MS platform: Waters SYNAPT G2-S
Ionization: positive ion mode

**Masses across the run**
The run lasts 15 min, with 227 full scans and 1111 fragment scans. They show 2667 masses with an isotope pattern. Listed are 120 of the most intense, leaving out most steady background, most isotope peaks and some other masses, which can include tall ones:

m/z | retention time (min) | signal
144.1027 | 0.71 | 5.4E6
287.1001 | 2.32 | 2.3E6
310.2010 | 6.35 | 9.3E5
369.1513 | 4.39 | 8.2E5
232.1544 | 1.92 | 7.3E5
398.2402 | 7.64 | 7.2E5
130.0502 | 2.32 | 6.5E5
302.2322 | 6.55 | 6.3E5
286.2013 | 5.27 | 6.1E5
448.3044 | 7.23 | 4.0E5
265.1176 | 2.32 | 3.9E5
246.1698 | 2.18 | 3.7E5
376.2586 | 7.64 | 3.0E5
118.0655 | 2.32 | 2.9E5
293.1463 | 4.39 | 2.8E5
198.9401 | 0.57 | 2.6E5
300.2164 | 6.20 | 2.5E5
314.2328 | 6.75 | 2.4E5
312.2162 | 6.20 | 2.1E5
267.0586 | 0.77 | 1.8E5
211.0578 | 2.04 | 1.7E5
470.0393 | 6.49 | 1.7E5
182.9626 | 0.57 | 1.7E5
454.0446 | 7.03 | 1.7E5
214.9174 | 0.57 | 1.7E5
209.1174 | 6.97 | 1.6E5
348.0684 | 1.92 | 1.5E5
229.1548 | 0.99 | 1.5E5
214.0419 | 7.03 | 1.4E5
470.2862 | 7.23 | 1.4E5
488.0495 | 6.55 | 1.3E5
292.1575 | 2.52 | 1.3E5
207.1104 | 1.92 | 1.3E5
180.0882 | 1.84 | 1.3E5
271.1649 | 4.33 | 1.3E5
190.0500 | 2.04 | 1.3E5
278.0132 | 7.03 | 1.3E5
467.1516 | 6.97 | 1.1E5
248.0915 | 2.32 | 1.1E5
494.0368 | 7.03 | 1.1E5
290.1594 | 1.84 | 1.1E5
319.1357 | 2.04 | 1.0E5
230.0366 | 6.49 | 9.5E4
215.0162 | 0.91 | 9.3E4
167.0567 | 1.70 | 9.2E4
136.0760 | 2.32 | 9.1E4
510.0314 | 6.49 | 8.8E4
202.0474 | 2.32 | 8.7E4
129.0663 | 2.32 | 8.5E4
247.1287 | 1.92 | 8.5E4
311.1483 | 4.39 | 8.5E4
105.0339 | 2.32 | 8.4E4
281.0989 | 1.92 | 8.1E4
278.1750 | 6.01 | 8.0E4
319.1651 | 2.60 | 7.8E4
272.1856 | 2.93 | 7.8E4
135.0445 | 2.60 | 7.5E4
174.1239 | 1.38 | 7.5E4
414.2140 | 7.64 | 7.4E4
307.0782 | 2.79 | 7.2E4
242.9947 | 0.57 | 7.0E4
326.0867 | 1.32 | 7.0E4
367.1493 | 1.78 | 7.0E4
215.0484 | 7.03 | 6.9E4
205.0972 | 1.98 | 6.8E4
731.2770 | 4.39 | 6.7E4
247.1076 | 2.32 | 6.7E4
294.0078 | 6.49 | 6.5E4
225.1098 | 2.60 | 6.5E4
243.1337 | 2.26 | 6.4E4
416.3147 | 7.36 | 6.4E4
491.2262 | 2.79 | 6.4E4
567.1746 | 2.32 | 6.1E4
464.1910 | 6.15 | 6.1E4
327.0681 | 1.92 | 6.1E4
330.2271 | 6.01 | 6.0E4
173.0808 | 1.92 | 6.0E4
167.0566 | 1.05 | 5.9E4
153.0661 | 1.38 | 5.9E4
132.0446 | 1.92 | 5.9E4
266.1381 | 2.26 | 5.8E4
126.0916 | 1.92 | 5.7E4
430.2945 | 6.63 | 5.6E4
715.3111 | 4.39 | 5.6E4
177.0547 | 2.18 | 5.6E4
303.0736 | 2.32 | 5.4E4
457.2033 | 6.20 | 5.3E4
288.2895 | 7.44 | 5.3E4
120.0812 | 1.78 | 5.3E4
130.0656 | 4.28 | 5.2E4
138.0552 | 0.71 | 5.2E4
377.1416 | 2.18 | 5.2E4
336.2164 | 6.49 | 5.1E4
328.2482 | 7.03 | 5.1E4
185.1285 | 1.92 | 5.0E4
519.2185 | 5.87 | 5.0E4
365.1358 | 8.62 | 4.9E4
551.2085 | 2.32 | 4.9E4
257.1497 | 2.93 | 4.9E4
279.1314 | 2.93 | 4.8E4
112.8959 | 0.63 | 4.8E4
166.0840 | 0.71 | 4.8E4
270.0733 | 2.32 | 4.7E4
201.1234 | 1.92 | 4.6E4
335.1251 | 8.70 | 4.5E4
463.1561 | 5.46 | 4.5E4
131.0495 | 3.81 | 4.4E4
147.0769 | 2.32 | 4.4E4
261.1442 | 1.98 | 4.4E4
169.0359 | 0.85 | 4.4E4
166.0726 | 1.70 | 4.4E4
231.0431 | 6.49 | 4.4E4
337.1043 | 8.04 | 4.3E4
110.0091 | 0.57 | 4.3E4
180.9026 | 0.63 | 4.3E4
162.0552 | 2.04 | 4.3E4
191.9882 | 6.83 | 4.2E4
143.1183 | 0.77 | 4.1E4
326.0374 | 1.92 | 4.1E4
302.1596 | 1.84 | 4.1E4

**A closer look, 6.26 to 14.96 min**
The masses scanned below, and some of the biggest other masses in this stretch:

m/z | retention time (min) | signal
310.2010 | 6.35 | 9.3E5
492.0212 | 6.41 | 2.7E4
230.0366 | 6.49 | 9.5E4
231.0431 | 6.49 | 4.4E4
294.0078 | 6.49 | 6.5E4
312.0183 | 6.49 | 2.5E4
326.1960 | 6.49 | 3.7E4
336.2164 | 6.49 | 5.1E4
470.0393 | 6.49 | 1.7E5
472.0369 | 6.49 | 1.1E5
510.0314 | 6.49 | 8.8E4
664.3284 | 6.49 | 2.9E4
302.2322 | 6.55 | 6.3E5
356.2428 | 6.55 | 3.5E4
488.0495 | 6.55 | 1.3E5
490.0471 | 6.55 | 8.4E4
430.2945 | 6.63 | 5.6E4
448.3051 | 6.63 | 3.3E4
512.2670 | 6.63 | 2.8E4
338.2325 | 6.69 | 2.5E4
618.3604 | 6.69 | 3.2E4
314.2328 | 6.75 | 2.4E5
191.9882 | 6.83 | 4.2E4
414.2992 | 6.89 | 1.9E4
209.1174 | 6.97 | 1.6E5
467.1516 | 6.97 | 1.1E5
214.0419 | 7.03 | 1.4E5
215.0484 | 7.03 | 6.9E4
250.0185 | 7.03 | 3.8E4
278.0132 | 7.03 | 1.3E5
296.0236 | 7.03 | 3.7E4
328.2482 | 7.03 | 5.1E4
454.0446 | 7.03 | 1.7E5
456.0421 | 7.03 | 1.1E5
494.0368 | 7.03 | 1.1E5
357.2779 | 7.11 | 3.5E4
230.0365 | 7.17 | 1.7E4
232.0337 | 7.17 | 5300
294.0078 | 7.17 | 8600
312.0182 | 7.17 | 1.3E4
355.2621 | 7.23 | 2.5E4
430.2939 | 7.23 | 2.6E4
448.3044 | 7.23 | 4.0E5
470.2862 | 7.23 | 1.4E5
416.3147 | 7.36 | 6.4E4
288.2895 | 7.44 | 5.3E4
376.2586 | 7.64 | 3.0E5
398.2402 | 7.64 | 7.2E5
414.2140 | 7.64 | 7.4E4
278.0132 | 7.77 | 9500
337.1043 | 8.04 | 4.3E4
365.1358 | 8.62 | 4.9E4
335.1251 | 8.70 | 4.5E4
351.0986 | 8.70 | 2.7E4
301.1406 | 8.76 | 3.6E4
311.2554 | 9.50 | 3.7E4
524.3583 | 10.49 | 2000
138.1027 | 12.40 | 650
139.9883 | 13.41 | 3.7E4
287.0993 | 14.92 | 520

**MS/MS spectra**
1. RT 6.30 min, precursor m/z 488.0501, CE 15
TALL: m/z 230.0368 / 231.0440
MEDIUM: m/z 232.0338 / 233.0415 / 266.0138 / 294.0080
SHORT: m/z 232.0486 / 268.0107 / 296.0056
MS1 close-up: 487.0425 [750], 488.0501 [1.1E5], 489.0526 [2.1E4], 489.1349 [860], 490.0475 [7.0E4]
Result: Ion C20H20Cl2NO9+, likely [M+H]+ of C20H19Cl2NO9; structure open. Class: Organooxygen compounds.
Peaks:
  233.0415: C6H14ClO7+
  266.0138: C13H10Cl2NO+
  268.0107: C10H6NO8+
  294.0080: C14H10Cl2NO2+

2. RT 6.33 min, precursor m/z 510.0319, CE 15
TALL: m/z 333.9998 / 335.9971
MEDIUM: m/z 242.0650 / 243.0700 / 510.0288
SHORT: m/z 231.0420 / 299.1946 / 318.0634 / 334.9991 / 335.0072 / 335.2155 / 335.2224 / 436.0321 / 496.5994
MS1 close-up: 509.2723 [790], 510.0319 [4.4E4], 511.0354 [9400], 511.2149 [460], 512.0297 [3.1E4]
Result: Elutes with scan 1, and together they fit one molecule, C20H19Cl2NO9, as [M+H]+ there and [M+Na]+ here. That would make the ion C20H19Cl2NNaO9+.
Peaks:
  333.9998: C14H11Cl2NNaO3+
  436.0321: C18H17Cl2NNaO6+ (C2H2O3 lost)
  510.0288: C20H19Cl2NNaO9+ precursor

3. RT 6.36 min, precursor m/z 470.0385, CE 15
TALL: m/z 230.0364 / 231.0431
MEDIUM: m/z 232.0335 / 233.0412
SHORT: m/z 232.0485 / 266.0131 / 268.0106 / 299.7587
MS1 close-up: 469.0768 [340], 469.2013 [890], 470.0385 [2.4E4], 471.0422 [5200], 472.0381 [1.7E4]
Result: Appears at about the same time as scan 1, and together they fit one molecule, C20H19Cl2NO9, as [M+H]+ there and [M+H-H2O]+ here. So this ion is probably C20H18Cl2NO8+.
Peaks:
  266.0131: C13H10Cl2NO+
  268.0106: C10H6NO8+

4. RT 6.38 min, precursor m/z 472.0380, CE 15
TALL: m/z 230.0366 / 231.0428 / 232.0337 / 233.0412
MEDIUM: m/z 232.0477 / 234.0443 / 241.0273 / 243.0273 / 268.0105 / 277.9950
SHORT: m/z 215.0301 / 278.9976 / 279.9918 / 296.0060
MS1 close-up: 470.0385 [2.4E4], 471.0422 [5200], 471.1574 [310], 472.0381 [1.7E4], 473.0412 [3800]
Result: Candidate ion formulas, none certain: C18H18NO10S2+, score 0.15.

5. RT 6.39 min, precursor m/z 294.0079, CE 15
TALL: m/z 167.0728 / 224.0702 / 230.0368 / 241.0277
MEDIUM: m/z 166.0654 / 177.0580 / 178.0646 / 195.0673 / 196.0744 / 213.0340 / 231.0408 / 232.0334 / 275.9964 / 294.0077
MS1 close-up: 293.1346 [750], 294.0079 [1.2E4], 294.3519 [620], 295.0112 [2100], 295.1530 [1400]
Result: Appears at about the same time as scan 1, which has this ion among its fragments, so it may be a piece broken off in the ion source. Going by this scan only: Ion C14H10Cl2NO2+, likely [M+H]+ of C14H9Cl2NO2; structure open.
Peaks:
  166.0654: C12H8N+
  178.0646: C13H8N+
  196.0744: C13H10NO+ (CCl2O lost)
  224.0702: C14H10NO2+ (Cl2 lost)
  230.0368: C13H9ClNO+ (CHClO lost)
  275.9964: C14H8Cl2NO+ (H2O lost)
  294.0077: C14H10Cl2NO2+ precursor

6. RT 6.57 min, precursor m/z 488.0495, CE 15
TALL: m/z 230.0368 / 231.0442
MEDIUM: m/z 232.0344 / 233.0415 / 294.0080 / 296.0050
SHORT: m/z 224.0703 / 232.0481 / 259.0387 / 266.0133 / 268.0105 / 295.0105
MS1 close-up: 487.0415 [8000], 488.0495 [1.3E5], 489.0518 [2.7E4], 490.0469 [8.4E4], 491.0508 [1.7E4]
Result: Ion C20H20Cl2NO9+, likely [M+H]+ of C20H19Cl2NO9; structure open.
Peaks:
  233.0415: C6H14ClO7+
  266.0133: C13H10Cl2NO+
  268.0105: C10H6NO8+
  294.0080: C14H10Cl2NO2+

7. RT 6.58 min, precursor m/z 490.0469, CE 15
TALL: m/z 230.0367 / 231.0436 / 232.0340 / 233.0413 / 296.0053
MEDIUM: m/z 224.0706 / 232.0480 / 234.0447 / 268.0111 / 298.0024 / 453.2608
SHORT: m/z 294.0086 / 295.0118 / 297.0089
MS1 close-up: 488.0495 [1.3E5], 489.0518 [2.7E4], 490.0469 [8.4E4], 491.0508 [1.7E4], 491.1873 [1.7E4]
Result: Ion C20H20Cl2NO9+, likely [M+H]+ of C20H19Cl2NO9; structure open. What was isolated is the M+2 isotope of that ion.

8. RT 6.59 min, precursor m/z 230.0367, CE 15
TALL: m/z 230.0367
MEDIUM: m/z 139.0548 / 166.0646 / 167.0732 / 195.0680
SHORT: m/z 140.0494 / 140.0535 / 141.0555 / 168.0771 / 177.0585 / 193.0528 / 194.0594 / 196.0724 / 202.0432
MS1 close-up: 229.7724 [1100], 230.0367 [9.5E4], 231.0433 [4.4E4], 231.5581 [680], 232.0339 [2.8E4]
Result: This mass peaks at the same time as that of scan 1, whose fragments include this mass, so it may be a piece formed before the scan. Without that clue: Ion C13H9ClNO+, likely [M+H]+ of C13H8ClNO; structure open. Class: Quinolines and derivatives.
Peaks:
  139.0548: C11H7+ (C2H2ClNO lost)
  140.0494: C10H6N+ (C3H3ClO lost)
  166.0646: C12H8N+ (CHClO lost)
  194.0594: C13H8NO+ (HCl lost)
  202.0432: C12H9ClN+ (CO lost)
  230.0367: C13H9ClNO+ precursor

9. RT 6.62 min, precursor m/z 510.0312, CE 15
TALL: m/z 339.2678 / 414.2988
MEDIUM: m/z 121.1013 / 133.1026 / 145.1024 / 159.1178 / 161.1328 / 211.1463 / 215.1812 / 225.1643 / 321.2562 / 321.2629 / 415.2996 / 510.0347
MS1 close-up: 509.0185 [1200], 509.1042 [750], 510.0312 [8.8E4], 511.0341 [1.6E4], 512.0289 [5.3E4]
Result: This mass peaks at the same time as that of scan 1, and together they fit one molecule, C20H19Cl2NO9, as [M+H]+ there and [M+Na]+ here. The ion is then C20H19Cl2NNaO9+.

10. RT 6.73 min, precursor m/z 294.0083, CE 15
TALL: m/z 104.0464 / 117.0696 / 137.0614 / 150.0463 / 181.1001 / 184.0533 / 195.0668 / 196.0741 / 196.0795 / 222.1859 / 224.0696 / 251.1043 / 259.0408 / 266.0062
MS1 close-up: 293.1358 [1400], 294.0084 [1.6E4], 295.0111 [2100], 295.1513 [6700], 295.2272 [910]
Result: This mass peaks at the same time as that of scan 1, which has this ion among its fragments, so it may be a piece formed before the scan. Going by this scan only: Unassigned.

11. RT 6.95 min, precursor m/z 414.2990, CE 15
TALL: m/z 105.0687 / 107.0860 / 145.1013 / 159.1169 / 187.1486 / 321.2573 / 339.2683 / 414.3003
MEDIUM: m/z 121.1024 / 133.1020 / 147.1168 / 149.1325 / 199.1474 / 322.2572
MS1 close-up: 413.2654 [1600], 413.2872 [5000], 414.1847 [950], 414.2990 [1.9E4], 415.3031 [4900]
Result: glycodeoxycholic acid, CC(CCC(=O)NCC(=O)O)C1CCC2C3CCC4CC(O)CCC4(C)C3CC(O)C12C or a close isomer (C26H43NO5, [M+H-2H2O]+).
Ranked candidates for C26H43NO5 [M+H-2H2O]+:
  glycodeoxycholic acid, CC(CCC(=O)NCC(=O)O)C1CCC2C3CCC4CC(O)CCC4(C)C3CC(O)C12C, p=49%
  other, p=51%
Peaks:
  105.0687: C8H9+
  107.0860: C8H11+
  121.1024: C9H13+
  133.1020: C10H13+
  145.1013: C11H13+
  147.1168: C11H15+
  149.1325: C11H17+
  159.1169: C12H15+
  187.1486: C14H19+
  199.1474: C15H19+
  321.2573: C24H33+ (C2H7NO3 lost)
  339.2683: C24H35O+ (C2H5NO2 lost)
  414.3003: C26H40NO3+ precursor

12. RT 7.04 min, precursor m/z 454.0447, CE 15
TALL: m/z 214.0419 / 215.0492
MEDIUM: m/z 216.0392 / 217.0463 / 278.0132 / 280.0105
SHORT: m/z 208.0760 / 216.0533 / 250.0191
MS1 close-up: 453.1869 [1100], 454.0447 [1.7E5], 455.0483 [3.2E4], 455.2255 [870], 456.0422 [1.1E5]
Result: Ion C20H18Cl2NO7+, likely [M+H]+ of C20H17Cl2NO7; structure open.
Peaks:
  208.0760: C14H10NO+
  214.0419: C13H9ClN+
  250.0191: C13H10Cl2N+
  278.0132: C14H10Cl2NO+

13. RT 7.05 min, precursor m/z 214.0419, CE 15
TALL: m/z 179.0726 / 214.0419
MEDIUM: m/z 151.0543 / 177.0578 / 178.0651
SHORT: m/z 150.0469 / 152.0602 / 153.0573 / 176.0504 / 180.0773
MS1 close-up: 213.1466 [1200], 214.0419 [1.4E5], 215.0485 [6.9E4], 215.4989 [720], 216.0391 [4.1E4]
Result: Comes out with scan 12, whose fragments include this mass, so it may be a piece formed before the scan. Going by this scan only: Tentative composition C13H9ClN+.
Peaks:
  151.0543: C12H7+ (CH2ClN lost)
  178.0651: C13H8N+ (HCl lost)
  214.0419: C13H9ClN+ precursor

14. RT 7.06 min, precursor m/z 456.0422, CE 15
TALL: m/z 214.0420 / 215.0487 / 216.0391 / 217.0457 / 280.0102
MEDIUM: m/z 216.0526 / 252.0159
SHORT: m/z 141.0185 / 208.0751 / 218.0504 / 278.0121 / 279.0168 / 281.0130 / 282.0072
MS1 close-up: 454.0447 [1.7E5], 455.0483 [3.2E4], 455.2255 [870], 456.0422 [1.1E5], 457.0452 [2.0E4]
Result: Tentative composition C20H18Cl2NO7+. What was isolated is the M+2 isotope of that ion.

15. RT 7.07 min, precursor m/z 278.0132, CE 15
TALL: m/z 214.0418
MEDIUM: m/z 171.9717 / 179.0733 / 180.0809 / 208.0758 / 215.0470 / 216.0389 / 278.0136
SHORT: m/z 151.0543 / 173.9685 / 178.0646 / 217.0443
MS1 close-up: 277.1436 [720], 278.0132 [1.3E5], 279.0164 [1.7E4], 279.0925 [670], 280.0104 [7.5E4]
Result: Appears at about the same time as scan 12, whose fragments include this mass, so it may be a piece formed before the scan. Without that clue: The ion is C14H10Cl2NO+.
Peaks:
  151.0543: C12H7+
  171.9717: C7H4Cl2N+
  178.0646: C13H8N+ (CH2Cl2O lost)
  180.0809: C13H10N+ (CCl2O lost)
  208.0758: C14H10NO+ (Cl2 lost)
  214.0418: C13H9ClN+ (CHClO lost)
  278.0136: C14H10Cl2NO+ precursor

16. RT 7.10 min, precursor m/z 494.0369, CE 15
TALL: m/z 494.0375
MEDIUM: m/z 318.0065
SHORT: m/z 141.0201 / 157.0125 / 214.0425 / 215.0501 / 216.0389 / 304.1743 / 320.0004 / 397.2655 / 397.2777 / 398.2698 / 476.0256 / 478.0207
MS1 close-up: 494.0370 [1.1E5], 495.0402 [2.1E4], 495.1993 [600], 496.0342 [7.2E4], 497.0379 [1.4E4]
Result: Tentatively diclofenac beta-glucosiduronic acid, O=C(Cc1ccccc1Nc1c(Cl)cccc1Cl)OC1OC(C(=O)O)C(O)C(O)C1O or a related isomer (C20H19Cl2NO8, [M+Na]+).
Peaks:
  157.0125: C6H5O5+
  214.0425: C13H9ClN+
  216.0389: C7H12ClNNaO3+
  318.0065: C14H11Cl2NNaO2+
  476.0256: C20H17Cl2NNaO7+ (H2O lost)
  494.0375: C20H19Cl2NNaO8+ precursor

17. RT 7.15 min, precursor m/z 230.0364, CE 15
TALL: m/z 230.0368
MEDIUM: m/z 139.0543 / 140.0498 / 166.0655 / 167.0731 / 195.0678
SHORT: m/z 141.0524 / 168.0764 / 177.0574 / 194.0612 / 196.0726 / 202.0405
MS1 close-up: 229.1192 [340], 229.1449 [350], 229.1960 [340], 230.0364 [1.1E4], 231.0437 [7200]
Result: The ion is C13H9ClNO+.
Peaks:
  139.0543: C11H7+ (C2H2ClNO lost)
  140.0498: C10H6N+ (C3H3ClO lost)
  166.0655: C12H8N+ (CHClO lost)
  194.0612: C13H8NO+ (HCl lost)
  202.0405: C12H9ClN+ (CO lost)
  230.0368: C13H9ClNO+ precursor

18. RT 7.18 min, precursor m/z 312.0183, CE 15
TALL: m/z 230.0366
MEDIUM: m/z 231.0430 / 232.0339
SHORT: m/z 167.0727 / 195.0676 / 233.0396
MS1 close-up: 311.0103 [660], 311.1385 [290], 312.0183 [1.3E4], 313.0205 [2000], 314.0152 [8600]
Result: Level 3: C14H11Cl2NO3 | [M+H]+ | 5-Hydroxy Diclofenac or isomer | O=C(O)Cc1cc(O)ccc1Nc1c(Cl)cccc1Cl The spectrum does not separate it from 4`-Hydroxy Diclofenac (O=C(O)Cc1ccccc1Nc1c(Cl)cc(O)cc1Cl).
Peaks:
  230.0366: C13H9ClNO+ (CH3ClO2 lost)

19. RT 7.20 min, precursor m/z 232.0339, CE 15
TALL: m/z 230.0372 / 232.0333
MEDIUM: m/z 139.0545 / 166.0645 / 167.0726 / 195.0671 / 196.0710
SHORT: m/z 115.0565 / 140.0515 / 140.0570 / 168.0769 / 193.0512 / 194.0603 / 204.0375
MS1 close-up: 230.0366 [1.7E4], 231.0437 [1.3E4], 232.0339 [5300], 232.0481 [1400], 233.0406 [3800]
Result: Ion C13H9ClNO+, likely [M+H]+ of C13H8ClNO; structure open. What was isolated is the M+2 isotope of that ion.

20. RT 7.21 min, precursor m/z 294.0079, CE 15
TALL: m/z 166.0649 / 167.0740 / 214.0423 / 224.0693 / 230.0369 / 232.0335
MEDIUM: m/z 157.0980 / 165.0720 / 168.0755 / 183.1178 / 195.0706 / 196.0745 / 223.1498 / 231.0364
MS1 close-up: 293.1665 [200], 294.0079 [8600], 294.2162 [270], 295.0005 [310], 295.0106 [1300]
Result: Tentative composition C14H10Cl2NO2+.
Ranked candidates:
  4`-Hydroxy Diclofenac, O=C(O)Cc1ccccc1Nc1c(Cl)cc(O)cc1Cl as [M+H-H2O]+, p=25%
  1-(2,6-dichloro-4-hydroxyphenyl)-3H-indol-2-one, O=C1Cc2ccccc2N1c1c(Cl)cc(O)cc1Cl as [M+H]+, p=8%
  1-(2,6-dichlorophenyl)-5-hydroxy-3H-indol-2-one, O=C1Cc2cc(O)ccc2N1c1c(Cl)cccc1Cl as [M+H]+, p=5%
  other, p=62%
Peaks:
  166.0649: C12H8N+
  196.0745: C13H10NO+ (CCl2O lost)
  214.0423: C13H9ClN+ (CHClO2 lost)
  224.0693: C14H10NO2+ (Cl2 lost)
  230.0369: C13H9ClNO+ (CHClO lost)

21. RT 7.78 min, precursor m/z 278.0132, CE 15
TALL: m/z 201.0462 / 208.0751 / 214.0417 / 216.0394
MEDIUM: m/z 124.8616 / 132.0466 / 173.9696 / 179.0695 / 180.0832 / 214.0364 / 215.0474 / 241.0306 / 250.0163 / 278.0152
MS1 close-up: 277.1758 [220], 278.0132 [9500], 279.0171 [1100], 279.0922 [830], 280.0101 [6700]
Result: Candidate ion formulas, none certain: C14H10Cl2NO+, score 0.48.

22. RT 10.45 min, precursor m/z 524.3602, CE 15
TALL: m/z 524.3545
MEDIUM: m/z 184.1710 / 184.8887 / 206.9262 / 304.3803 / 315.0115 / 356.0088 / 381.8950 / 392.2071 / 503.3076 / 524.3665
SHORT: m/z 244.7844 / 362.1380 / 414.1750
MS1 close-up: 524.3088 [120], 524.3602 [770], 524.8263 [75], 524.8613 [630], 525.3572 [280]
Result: Reads as multiply charged ion. Another ion of the same compound would help confirm this. The spectrum may be mixed.

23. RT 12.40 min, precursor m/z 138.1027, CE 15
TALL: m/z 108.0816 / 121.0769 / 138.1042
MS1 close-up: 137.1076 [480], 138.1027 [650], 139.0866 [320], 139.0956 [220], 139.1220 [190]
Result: The ion is C7H12N3+.
Peaks:
  121.0769: C7H9N2+ (NH3 lost)
  138.1042: C7H12N3+ precursor

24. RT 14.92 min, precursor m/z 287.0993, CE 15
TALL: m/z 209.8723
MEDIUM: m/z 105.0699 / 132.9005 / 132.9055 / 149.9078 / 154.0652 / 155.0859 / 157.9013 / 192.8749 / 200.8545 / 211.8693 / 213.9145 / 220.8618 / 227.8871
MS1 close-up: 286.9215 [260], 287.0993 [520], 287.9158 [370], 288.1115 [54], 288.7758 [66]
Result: Low-mass fragments fit 105.0699 C8H9+. The spectrum may be mixed.

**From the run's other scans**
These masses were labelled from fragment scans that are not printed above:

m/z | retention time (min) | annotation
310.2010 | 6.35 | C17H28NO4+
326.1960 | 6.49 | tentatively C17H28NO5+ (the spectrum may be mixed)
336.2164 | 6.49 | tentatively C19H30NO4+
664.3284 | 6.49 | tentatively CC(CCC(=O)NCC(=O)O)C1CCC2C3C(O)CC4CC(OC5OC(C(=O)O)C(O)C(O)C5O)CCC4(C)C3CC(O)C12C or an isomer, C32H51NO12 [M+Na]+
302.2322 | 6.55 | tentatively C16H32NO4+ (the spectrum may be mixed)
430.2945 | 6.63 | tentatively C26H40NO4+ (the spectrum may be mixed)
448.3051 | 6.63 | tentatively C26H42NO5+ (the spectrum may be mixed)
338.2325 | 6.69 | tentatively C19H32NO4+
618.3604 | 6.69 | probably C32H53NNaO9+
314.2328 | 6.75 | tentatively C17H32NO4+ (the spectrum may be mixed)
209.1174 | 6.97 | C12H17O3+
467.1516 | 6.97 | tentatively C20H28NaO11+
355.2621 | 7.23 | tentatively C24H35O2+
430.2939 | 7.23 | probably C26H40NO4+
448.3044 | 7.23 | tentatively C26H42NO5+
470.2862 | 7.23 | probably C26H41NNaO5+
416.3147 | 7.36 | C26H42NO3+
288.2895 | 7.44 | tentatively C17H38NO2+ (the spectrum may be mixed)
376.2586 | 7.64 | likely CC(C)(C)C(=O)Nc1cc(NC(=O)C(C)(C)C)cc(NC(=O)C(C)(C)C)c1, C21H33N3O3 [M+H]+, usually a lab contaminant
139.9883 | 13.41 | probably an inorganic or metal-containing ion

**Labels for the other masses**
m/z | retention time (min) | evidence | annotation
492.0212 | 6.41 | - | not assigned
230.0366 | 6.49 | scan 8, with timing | C13H9ClNO+, probably an in-source fragment of the molecule that gives 488.0495 (C20H19Cl2NO9)
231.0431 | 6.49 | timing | probably an in-source fragment of the molecule that gives 488.0495 (C20H19Cl2NO9)
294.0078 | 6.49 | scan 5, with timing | C14H10Cl2NO2+, probably an in-source fragment of the molecule that gives 488.0495 (C20H19Cl2NO9)
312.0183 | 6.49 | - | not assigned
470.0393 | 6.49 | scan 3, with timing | probably [M+H-H2O]+ of the molecule that gives 488.0495 (C20H19Cl2NO9)
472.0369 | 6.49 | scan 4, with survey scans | probably an isotope peak of 470.0393
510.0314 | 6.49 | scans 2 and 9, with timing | probably [M+Na]+ of the molecule that gives 488.0495 (C20H19Cl2NO9)
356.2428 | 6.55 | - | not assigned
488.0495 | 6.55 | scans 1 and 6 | probably C20H19Cl2NO9 [M+H]+
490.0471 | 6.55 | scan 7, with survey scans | probably an isotope peak of 488.0495
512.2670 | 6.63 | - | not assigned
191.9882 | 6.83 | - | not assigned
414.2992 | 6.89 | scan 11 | glycodeoxycholic acid or an isomer, C26H43NO5 [M+H-2H2O]+
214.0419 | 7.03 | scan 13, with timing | C13H9ClN+, probably an in-source fragment of the molecule that gives 494.0368 (tentatively diclofenac beta-glucosiduronic acid or an isomer)
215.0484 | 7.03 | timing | probably an in-source fragment of the molecule that gives 494.0368 (tentatively diclofenac beta-glucosiduronic acid or an isomer)
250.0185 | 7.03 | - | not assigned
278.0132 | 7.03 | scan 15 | C14H10Cl2NO+
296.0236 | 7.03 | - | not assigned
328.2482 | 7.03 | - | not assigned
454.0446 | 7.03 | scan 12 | probably C20H17Cl2NO7 [M+H]+
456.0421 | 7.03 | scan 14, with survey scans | probably an isotope peak of 454.0446
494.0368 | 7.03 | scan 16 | tentatively diclofenac beta-glucosiduronic acid or an isomer, C20H19Cl2NO8 [M+Na]+
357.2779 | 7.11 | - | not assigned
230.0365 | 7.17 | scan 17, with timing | C13H9ClNO+, probably an in-source fragment of the molecule that gives 312.0182 (tentatively 5-Hydroxy Diclofenac or an isomer)
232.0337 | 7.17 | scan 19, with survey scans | probably an isotope peak of 230.0365
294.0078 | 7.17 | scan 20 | tentatively C14H10Cl2NO2+
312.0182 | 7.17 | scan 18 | tentatively 5-Hydroxy Diclofenac or an isomer, C14H11Cl2NO3 [M+H]+
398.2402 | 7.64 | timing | probably [M+Na]+ of the molecule that gives 376.2586 (C21H33N3O3), usually a lab contaminant
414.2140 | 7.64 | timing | probably [M+K]+ of the molecule that gives 376.2586 (C21H33N3O3), usually a lab contaminant
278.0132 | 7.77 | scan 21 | not assigned
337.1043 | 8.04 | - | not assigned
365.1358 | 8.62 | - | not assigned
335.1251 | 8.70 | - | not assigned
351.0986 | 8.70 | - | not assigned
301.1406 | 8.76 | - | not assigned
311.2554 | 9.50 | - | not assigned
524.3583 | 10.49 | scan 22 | probably a multiply charged ion
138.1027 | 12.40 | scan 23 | C7H12N3+
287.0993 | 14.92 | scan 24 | not assigned

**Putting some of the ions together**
- At 6.55 min, 6 masses probably come from one molecule, C20H19Cl2NO9: 488.0495 [M+H]+, 510.0314 [M+Na]+, 470.0393 [M+H-H2O]+, 230.0366 fragment, 231.0431 fragment and 294.0078 fragment.
- At 7.03 min, 3 masses probably come from one molecule, tentatively diclofenac beta-glucosiduronic acid or an isomer (C20H19Cl2NO8): 494.0368 [M+Na]+, 214.0419 fragment and 215.0484 fragment.
- At 7.17 min, 2 masses probably come from one molecule, tentatively 5-Hydroxy Diclofenac or an isomer (C14H11Cl2NO3): 312.0182 [M+H]+ and 230.0365 fragment.
- At 7.64 min, 3 masses probably come from one molecule, likely CC(C)(C)C(=O)Nc1cc(NC(=O)C(C)(C)C)cc(NC(=O)C(C)(C)C)c1 (C21H33N3O3), usually a lab contaminant: 376.2586 [M+H]+, 398.2402 [M+Na]+ and 414.2140 [M+K]+.